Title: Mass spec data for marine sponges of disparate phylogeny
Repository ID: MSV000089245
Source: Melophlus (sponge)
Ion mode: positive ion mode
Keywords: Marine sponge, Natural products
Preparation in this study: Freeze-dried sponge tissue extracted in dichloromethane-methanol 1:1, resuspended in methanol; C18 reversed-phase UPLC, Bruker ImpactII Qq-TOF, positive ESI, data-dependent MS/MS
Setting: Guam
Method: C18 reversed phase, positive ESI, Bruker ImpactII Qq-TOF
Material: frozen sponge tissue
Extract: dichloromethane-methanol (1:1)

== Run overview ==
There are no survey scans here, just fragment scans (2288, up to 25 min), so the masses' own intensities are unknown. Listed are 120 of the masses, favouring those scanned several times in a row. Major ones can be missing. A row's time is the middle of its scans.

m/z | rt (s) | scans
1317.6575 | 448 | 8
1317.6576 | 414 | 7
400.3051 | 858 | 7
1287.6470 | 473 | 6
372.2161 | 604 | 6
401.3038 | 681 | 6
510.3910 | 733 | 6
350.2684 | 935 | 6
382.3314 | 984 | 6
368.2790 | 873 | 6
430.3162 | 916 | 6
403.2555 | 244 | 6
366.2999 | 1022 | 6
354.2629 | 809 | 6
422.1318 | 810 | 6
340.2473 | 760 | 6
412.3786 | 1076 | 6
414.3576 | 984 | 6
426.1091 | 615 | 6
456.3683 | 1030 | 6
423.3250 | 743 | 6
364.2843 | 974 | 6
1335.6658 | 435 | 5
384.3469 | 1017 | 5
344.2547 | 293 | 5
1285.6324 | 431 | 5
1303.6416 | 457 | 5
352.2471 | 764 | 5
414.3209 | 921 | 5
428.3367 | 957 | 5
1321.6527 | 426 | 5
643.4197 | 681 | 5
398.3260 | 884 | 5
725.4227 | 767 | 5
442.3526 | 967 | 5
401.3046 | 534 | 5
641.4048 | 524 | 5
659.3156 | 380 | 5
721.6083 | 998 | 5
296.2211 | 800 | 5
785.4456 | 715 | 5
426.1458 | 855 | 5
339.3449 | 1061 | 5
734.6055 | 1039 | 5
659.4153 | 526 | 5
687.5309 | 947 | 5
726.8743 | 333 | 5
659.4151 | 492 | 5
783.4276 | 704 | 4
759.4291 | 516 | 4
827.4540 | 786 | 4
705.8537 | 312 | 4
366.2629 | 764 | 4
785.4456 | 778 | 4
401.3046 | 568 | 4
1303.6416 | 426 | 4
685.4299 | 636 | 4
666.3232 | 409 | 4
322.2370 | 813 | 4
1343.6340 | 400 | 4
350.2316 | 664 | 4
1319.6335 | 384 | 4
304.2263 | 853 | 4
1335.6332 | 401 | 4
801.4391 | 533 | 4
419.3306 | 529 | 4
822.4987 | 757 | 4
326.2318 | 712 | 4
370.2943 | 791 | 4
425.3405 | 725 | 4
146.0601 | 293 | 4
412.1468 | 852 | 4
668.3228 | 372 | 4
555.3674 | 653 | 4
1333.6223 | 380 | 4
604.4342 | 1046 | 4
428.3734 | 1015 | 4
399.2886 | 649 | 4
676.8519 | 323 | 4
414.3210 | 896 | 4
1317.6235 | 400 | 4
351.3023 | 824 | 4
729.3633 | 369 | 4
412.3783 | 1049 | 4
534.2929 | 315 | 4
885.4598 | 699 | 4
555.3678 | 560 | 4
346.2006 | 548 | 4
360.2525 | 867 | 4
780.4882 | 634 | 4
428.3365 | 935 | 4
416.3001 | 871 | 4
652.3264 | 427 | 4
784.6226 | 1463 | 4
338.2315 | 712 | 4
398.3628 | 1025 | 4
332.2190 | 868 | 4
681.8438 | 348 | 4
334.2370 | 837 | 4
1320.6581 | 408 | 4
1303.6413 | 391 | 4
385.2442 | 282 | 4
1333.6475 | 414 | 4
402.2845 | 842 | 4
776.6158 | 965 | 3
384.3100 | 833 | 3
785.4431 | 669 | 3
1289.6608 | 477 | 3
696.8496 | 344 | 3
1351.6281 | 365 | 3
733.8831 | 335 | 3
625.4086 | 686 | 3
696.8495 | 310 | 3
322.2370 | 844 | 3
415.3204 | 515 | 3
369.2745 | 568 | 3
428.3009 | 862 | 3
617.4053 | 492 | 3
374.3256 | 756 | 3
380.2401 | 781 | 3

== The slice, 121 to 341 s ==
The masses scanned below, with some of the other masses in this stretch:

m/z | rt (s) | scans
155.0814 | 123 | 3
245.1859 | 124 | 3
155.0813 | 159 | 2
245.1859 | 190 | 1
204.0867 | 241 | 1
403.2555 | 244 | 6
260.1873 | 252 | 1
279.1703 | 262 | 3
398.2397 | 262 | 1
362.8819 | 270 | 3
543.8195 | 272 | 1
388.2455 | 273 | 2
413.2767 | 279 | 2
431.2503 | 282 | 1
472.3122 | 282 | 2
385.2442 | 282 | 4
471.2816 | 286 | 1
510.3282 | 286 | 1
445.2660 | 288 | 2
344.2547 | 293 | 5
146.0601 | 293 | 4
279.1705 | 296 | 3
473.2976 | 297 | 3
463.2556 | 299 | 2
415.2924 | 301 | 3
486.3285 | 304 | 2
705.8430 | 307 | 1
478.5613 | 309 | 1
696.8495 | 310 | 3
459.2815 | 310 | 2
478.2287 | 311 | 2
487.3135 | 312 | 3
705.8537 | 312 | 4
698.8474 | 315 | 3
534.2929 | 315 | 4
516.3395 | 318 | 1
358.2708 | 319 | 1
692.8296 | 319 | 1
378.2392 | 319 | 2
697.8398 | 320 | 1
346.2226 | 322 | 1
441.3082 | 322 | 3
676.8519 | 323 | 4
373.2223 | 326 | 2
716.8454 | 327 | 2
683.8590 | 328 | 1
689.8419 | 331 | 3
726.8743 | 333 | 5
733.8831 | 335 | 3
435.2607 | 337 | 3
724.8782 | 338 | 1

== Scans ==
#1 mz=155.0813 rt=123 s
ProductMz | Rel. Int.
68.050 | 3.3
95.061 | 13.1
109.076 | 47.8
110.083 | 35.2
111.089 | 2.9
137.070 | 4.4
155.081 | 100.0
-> Composition C7H11N2O2+; not identified further.
Fragment ions: 155.081 = C7H11N2O2+ precursor | 137.070 = C7H9N2O+ loss of H2O | 109.076 = C6H9N2+ loss of CH2O2 | 95.061 = C5H7N2+ loss of C2H4O2 | 68.050 = C4H6N+ loss of C3H5NO2

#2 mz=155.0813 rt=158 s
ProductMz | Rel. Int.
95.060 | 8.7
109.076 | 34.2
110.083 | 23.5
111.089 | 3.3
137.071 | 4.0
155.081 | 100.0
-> Composition C7H11N2O2+; not identified further.
Fragment ions: 155.081 = C7H11N2O2+ precursor | 137.071 = C7H9N2O+ loss of H2O | 109.076 = C6H9N2+ loss of CH2O2 | 95.060 = C5H7N2+ loss of C2H4O2

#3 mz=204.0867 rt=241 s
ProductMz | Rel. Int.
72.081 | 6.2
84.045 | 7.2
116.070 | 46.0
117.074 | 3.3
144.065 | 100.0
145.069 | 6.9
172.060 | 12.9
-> Composition C8H14NO5+; not identified further. Likely class: Carboxylic acids and derivatives.
Fragment ions: 172.060 = C7H10NO4+ loss of CH4O | 144.065 = C6H10NO3+ loss of C2H4O2 | 116.070 = C5H10NO2+ loss of C3H4O3 | 84.045 = C4H6NO+ | 72.081 = C4H10N+

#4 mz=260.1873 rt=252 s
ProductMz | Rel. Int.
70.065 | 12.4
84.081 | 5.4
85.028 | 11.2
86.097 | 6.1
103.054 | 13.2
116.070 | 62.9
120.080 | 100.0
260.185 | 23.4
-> Low-mass fragments fit 116.070 C5H10NO2+, 86.097 C5H12N+, 85.028 C4H5O2+, 84.081 C5H10N+, 70.065 C4H8N+.

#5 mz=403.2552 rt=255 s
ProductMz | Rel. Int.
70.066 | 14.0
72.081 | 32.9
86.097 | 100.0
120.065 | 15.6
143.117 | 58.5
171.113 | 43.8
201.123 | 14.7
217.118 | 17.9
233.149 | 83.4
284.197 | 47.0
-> C18H35N4O6+; most likely C18H34N4O6 as [M+H]+. No structure assigned.
Fragment ions: 284.197 = C14H26N3O3+ | 233.149 = C10H21N2O4+ | 217.118 = C9H17N2O4+ | 201.123 = C9H17N2O3+ | 171.113 = C8H15N2O2+ | 143.117 = C7H15N2O+ | 120.065 = C4H10NO3+ | 86.097 = C5H12N+ | 72.081 = C4H10N+ | 70.066 = C4H8N+

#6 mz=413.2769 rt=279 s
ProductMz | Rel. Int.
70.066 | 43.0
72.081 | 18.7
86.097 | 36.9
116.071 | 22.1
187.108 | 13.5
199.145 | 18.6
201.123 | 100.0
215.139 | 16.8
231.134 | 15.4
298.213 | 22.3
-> C20H37N4O5+; most likely C20H36N4O5 as [M+H]+. No structure assigned.
Fragment ions: 298.213 = C15H28N3O3+ | 231.134 = C10H19N2O4+ | 215.139 = C10H19N2O3+ | 201.123 = C9H17N2O3+ | 199.145 = C10H19N2O2+ | 187.108 = C8H15N2O3+ | 116.071 = C5H10NO2+ | 86.097 = C5H12N+ | 72.081 = C4H10N+ | 70.066 = C4H8N+

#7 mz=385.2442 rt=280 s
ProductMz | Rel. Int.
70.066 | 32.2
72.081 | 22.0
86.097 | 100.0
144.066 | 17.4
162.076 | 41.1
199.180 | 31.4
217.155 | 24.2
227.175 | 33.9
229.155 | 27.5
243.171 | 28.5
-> Composition C18H33N4O5+; not identified further.
Fragment ions: 243.171 = C12H23N2O3+ | 229.155 = C11H21N2O3+ | 227.175 = C12H23N2O2+ | 217.155 = C10H21N2O3+ | 199.180 = C11H23N2O+ | 162.076 = C6H12NO4+ | 144.066 = C6H10NO3+ | 86.097 = C5H12N+ | 72.081 = C4H10N+ | 70.066 = C4H8N+

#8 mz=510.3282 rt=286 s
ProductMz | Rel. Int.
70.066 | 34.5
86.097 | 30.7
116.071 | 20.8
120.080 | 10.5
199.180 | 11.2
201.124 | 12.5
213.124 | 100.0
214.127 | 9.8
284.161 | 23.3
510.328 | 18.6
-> C25H44N5O6+; most likely C25H43N5O6 as [M+H]+. No structure assigned.
Fragment ions: 510.328 = C25H44N5O6+ precursor | 284.161 = C13H22N3O4+ | 213.124 = C10H17N2O3+ | 201.124 = C9H17N2O3+ | 199.180 = C11H23N2O+ | 120.080 = C8H10N+ | 116.071 = C5H10NO2+ | 86.097 = C5H12N+ | 70.066 = C4H8N+

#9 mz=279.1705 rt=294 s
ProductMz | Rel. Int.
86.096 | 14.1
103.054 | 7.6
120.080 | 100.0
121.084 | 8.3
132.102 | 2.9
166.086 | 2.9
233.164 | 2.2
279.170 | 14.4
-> [M+H]+ of H-Phe-Leu-OH (C15H22N2O3); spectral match. CC(C)CC(NC(=O)C(N)Cc1ccccc1)C(=O)O Ambiguous: Phenylalanylisoleucine (CCC(C)C(NC(=O)C(N)Cc1ccccc1)C(=O)O) fits too.
Fragment ions: 279.170 = C15H23N2O3+ precursor | 233.164 = C14H21N2O+ loss of CH2O2 | 132.102 = C6H14NO2+ | 120.080 = C8H10N+ | 103.054 = C8H7+ | 86.096 = C5H12N+

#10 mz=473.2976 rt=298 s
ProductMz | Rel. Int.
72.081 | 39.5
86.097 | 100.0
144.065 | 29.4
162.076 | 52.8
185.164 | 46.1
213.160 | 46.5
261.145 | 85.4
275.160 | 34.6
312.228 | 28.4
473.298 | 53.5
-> Tentative composition C22H41N4O7+.
Fragment ions: 473.298 = C22H41N4O7+ precursor | 312.228 = C16H30N3O3+ | 275.160 = C12H23N2O5+ | 261.145 = C11H21N2O5+ | 213.160 = C11H21N2O2+ | 185.164 = C10H21N2O+ | 162.076 = C6H12NO4+ | 144.065 = C6H10NO3+ | 86.097 = C5H12N+ | 72.081 = C4H10N+

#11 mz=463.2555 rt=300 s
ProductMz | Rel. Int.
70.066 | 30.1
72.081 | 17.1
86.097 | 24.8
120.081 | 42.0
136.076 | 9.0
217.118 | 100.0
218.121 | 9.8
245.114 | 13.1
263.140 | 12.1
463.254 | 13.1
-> C23H35N4O6+; most likely C23H34N4O6 as [M+H]+. No structure assigned.
Chance of each structure for C23H34N4O6 [M+H]+: 17% CC(C)C(NC(=O)C(N)Cc1ccccc1)C(=O)N1CCCC1C(=O)NC(C(=O)O)C(C)O (in silico) | 4% CC(C)C(N)C(=O)NC(Cc1ccccc1)C(=O)N1CCCC1C(=O)NC(C(=O)O)C(C)O (in silico) | 79% not listed
Fragment ions: 463.254 = C23H35N4O6+ precursor | 263.140 = C14H19N2O3+ | 245.114 = C10H17N2O5+ | 217.118 = C9H17N2O4+ | 136.076 = C8H10NO+ | 120.081 = C8H10N+ | 86.097 = C5H12N+ | 72.081 = C4H10N+ | 70.066 = C4H8N+

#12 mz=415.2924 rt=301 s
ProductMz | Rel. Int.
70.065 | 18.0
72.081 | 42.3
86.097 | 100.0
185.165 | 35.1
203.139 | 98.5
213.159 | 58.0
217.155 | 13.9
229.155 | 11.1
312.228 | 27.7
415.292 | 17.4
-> C20H39N4O5+; most likely C20H38N4O5 as [M+H]+. No structure assigned. Likely class: Polypeptides.
Fragment ions: 415.292 = C20H39N4O5+ precursor | 312.228 = C16H30N3O3+ | 229.155 = C11H21N2O3+ | 217.155 = C10H21N2O3+ | 213.159 = C11H21N2O2+ | 203.139 = C9H19N2O3+ | 185.165 = C10H21N2O+ | 86.097 = C5H12N+ | 72.081 = C4H10N+ | 70.065 = C4H8N+

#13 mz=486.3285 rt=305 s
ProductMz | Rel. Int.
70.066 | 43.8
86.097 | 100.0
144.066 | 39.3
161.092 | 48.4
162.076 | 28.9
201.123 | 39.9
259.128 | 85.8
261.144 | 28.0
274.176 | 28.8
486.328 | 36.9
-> Low-mass fragments fit 161.092 C6H13N2O3+, 144.066 C6H10NO3+, 86.097 C5H12N+, 70.066 C4H8N+.

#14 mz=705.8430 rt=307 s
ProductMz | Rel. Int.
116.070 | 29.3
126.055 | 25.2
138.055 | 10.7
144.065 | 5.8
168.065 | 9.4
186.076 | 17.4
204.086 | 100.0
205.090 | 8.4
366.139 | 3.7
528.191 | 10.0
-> Low-mass fragments fit 144.065 C6H10NO3+, 116.070 C5H10NO2+.

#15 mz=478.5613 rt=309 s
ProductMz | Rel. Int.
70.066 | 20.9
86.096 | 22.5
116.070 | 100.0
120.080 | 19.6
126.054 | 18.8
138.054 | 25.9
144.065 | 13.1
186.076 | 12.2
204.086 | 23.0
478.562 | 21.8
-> Low-mass fragments fit 144.065 C6H10NO3+, 120.080 C8H10N+, 116.070 C5H10NO2+, 86.096 C5H12N+, 70.066 C4H8N+.

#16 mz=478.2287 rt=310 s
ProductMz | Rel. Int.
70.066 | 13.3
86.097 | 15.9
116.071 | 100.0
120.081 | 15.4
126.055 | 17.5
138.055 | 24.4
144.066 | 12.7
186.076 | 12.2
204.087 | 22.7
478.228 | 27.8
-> Low-mass fragments fit 144.066 C6H10NO3+, 120.081 C8H10N+, 116.071 C5H10NO2+, 86.097 C5H12N+, 70.066 C4H8N+.

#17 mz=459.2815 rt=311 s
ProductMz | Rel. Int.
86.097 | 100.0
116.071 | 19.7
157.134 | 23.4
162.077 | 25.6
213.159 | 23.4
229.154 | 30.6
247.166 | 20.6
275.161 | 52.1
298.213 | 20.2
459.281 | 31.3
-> Tentative composition C21H39N4O7+.
Fragment ions: 459.281 = C21H39N4O7+ precursor | 298.213 = C15H28N3O3+ | 275.161 = C12H23N2O5+ | 247.166 = C11H23N2O4+ | 229.154 = C11H21N2O3+ | 213.159 = C11H21N2O2+ | 162.077 = C6H12NO4+ | 157.134 = C8H17N2O+ | 116.071 = C5H10NO2+ | 86.097 = C5H12N+

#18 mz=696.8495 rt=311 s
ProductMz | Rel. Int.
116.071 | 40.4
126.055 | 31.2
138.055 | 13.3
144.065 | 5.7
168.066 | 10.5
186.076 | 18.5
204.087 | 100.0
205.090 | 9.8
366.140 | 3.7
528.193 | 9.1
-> Low-mass fragments fit 168.066 C8H10NO3+, 144.065 C6H10NO3+, 138.055 C7H8NO2+, 126.055 C6H8NO2+, 116.071 C5H10NO2+.

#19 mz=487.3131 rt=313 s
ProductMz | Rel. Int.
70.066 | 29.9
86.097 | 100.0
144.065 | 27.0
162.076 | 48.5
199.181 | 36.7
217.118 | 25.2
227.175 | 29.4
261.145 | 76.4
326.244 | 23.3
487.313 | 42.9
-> Low-mass fragments fit 144.065 C6H10NO3+, 86.097 C5H12N+, 70.066 C4H8N+.

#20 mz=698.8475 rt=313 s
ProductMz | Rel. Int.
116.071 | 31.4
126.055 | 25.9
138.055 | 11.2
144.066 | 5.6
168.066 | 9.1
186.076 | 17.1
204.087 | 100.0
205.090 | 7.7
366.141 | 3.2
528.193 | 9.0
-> Low-mass fragments fit 168.066 C8H10NO3+, 144.066 C6H10NO3+, 116.071 C5H10NO2+.

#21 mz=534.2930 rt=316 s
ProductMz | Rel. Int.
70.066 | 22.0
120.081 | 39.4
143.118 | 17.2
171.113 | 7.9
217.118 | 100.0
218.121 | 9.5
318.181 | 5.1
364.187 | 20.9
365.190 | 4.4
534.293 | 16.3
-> C26H40N5O7+; most likely C26H39N5O7 as [M+H]+. No structure assigned.
Fragment ions: 364.187 = C18H26N3O5+ | 318.181 = C17H24N3O3+ | 217.118 = C9H17N2O4+ | 171.113 = C8H15N2O2+ | 143.118 = C7H15N2O+ | 120.081 = C8H10N+ | 70.066 = C4H8N+

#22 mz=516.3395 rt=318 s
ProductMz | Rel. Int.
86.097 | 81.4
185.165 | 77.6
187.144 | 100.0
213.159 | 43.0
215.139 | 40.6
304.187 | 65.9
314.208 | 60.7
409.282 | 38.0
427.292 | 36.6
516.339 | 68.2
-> C24H46N5O7+; most likely C24H45N5O7 as [M+H]+. No structure assigned.
Fragment ions: 516.339 = C24H46N5O7+ precursor | 427.292 = C21H39N4O5+ loss of C3H7NO2 | 409.282 = C21H37N4O4+ | 314.208 = C15H28N3O4+ | 304.187 = C13H26N3O5+ | 215.139 = C10H19N2O3+ | 213.159 = C11H21N2O2+ | 187.144 = C9H19N2O2+ | 185.165 = C10H21N2O+ | 86.097 = C5H12N+

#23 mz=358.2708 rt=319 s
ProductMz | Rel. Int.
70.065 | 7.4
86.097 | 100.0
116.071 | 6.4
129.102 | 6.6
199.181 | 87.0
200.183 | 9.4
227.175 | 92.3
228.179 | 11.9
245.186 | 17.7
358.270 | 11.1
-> C18H36N3O4+; most likely C18H35N3O4 as [M+H]+. No structure assigned.
Chance of each structure for C18H35N3O4 [M+H]+: 15% Leu-leu-leu, CC(C)CC(N)C(=O)NC(CC(C)C)C(=O)NC(CC(C)C)C(=O)O | 4% Ile-Ile-Ile, CCC(C)C(N)C(=O)NC(C(=O)NC(C(=O)O)C(C)CC)C(C)CC | 81% not listed
Fragment ions: 358.270 = C18H36N3O4+ precursor | 245.186 = C12H25N2O3+ | 227.175 = C12H23N2O2+ | 199.181 = C11H23N2O+ | 129.102 = C6H13N2O+ | 116.071 = C5H10NO2+ | 86.097 = C5H12N+ | 70.065 = C4H8N+

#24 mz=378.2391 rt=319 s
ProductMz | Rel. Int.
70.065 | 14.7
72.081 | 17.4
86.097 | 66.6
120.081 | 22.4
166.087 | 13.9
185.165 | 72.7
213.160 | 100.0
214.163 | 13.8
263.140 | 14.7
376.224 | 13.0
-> Tentatively Leu-Val-Phe, CC(C)CC(N)C(=O)NC(C(=O)NC(Cc1ccccc1)C(=O)O)C(C)C or a related isomer (C20H31N3O4, [M+H]+). Likely class: Polypeptides.
Chance of each structure for C20H31N3O4 [M+H]+: 18% Leu-Val-Phe, CC(C)CC(N)C(=O)NC(C(=O)NC(Cc1ccccc1)C(=O)O)C(C)C | 9% Ile-Val-Phe, CCC(C)C(N)C(=O)NC(C(=O)NC(Cc1ccccc1)C(=O)O)C(C)C | 3% Val-Ile-Phe, CCC(C)C(NC(=O)C(N)C(C)C)C(=O)NC(Cc1ccccc1)C(=O)O | 70% not listed
Fragment ions: 263.140 = C14H19N2O3+ | 213.160 = C11H21N2O2+ | 185.165 = C10H21N2O+ | 166.087 = C9H12NO2+ | 120.081 = C8H10N+ | 86.097 = C5H12N+ | 72.081 = C4H10N+ | 70.065 = C4H8N+

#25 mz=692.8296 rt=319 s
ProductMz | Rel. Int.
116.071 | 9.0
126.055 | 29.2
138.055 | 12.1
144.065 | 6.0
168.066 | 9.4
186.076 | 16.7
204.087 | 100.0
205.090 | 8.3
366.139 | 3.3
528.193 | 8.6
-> Low-mass fragments fit 144.065 C6H10NO3+, 138.055 C7H8NO2+, 116.071 C5H10NO2+.

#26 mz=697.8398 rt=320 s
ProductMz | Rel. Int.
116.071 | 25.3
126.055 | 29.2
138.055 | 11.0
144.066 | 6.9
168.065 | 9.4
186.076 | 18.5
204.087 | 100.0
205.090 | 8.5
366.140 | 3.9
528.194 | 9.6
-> Low-mass fragments fit 144.066 C6H10NO3+, 116.071 C5H10NO2+.

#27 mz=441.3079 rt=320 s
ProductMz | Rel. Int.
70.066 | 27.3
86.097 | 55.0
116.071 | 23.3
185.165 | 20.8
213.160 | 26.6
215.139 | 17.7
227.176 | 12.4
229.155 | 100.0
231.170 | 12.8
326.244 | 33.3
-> C22H41N4O5+; most likely C22H40N4O5 as [M+H]+. No structure assigned. Likely class: Polypeptides.
Fragment ions: 326.244 = C17H32N3O3+ | 231.170 = C11H23N2O3+ | 229.155 = C11H21N2O3+ | 227.176 = C12H23N2O2+ | 215.139 = C10H19N2O3+ | 213.160 = C11H21N2O2+ | 185.165 = C10H21N2O+ | 116.071 = C5H10NO2+ | 86.097 = C5H12N+ | 70.066 = C4H8N+

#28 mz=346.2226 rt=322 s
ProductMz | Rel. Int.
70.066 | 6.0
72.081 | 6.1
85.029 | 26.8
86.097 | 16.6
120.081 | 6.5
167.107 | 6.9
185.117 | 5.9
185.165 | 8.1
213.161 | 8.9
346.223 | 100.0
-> Tentative composition C17H32NO6+. The call may need more than this one scan.
Fragment ions: 346.223 = C17H32NO6+ precursor | 185.117 = C10H17O3+ | 167.107 = C10H15O2+ | 85.029 = C4H5O2+

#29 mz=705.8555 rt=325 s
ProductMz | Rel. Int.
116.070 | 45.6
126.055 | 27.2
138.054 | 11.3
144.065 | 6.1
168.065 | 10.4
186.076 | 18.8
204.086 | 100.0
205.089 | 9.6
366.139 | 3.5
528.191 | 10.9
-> Low-mass fragments fit 144.065 C6H10NO3+, 116.070 C5H10NO2+.

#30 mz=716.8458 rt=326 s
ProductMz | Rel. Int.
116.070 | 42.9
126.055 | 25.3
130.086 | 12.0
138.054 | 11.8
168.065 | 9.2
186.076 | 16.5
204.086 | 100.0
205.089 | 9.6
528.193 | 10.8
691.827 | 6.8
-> Low-mass fragments fit 116.070 C5H10NO2+.

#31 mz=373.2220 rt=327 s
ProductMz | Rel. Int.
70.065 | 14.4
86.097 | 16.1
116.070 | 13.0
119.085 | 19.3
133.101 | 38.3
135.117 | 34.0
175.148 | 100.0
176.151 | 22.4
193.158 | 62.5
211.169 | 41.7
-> Neutral losses: C6H10O5 to 211.169, C6H12O6 to 193.158. Low-mass fragments fit 135.117 C10H15+, 133.101 C10H13+, 119.085 C9H11+, 116.070 C5H10NO2+, 86.097 C5H12N+, 70.065 C4H8N+.

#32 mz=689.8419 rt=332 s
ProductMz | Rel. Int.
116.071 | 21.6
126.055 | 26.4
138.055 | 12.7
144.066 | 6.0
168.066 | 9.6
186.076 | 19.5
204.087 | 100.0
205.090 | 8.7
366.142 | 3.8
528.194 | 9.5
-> Low-mass fragments fit 168.066 C8H10NO3+, 144.066 C6H10NO3+, 126.055 C6H8NO2+, 116.071 C5H10NO2+.

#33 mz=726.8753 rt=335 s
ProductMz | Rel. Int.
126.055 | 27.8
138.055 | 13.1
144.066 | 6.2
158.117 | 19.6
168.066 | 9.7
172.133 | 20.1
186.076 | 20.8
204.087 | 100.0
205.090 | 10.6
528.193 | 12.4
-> Low-mass fragments fit 168.066 C8H10NO3+, 144.066 C6H10NO3+, 138.055 C7H8NO2+, 126.055 C6H8NO2+.

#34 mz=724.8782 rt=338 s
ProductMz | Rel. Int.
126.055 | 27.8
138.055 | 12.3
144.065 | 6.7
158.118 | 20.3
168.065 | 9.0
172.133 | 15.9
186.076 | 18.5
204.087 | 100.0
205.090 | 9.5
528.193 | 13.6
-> Low-mass fragments fit 158.118 C8H16NO2+, 144.065 C6H10NO3+, 138.055 C7H8NO2+.

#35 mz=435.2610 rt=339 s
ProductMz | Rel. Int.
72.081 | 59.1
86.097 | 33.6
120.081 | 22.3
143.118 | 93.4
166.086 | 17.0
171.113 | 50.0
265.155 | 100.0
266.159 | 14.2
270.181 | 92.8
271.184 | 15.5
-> C22H35N4O5+; most likely C22H34N4O5 as [M+H]+. No structure assigned. Likely class: Polypeptides.
Fragment ions: 270.181 = C13H24N3O3+ | 265.155 = C14H21N2O3+ | 171.113 = C8H15N2O2+ | 166.086 = C9H12NO2+ | 143.118 = C7H15N2O+ | 120.081 = C8H10N+ | 86.097 = C5H12N+ | 72.081 = C4H10N+

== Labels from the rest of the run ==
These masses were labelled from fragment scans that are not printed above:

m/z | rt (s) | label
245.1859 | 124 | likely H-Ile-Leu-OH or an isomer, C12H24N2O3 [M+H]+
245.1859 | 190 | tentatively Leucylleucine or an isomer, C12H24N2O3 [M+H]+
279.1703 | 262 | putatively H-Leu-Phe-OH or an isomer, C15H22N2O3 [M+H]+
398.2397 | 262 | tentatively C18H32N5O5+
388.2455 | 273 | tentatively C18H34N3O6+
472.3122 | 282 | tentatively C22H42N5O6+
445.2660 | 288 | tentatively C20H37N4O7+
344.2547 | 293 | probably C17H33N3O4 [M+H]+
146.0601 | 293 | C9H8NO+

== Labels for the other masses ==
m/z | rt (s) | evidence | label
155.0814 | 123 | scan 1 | C7H11N2O2+
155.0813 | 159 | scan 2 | C7H11N2O2+
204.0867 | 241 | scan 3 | C8H14NO5+
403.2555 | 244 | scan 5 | probably C18H34N4O6 [M+H]+
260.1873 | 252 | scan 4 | no label
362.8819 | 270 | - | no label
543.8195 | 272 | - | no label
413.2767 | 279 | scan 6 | probably C20H36N4O5 [M+H]+
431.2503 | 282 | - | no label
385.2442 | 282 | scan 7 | C18H33N4O5+
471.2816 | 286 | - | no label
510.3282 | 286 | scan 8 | probably C25H43N5O6 [M+H]+
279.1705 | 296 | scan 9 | putatively H-Phe-Leu-OH or an isomer, C15H22N2O3 [M+H]+
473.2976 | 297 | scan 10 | tentatively C22H41N4O7+
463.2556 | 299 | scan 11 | probably C23H34N4O6 [M+H]+
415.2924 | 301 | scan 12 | probably C20H38N4O5 [M+H]+
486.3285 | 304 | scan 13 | no label
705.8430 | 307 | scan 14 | no label
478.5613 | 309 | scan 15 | no label
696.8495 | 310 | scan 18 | no label
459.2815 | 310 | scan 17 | tentatively C21H39N4O7+
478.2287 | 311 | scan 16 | no label
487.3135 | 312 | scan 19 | no label
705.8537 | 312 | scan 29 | no label
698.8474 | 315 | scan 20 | no label
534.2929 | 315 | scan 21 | probably C26H39N5O7 [M+H]+
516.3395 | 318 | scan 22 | probably C24H45N5O7 [M+H]+
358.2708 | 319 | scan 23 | probably C18H35N3O4 [M+H]+
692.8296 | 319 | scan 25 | no label
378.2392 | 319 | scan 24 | tentatively Leu-Val-Phe or an isomer, C20H31N3O4 [M+H]+
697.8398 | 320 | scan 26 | no label
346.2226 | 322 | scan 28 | tentatively C17H32NO6+
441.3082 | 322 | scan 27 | probably C22H40N4O5 [M+H]+
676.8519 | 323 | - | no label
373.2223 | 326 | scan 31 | no label
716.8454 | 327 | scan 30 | no label
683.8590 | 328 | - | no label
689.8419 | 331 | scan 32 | no label
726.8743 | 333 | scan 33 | no label
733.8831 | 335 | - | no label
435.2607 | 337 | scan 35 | probably C22H34N4O5 [M+H]+
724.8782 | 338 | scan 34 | no label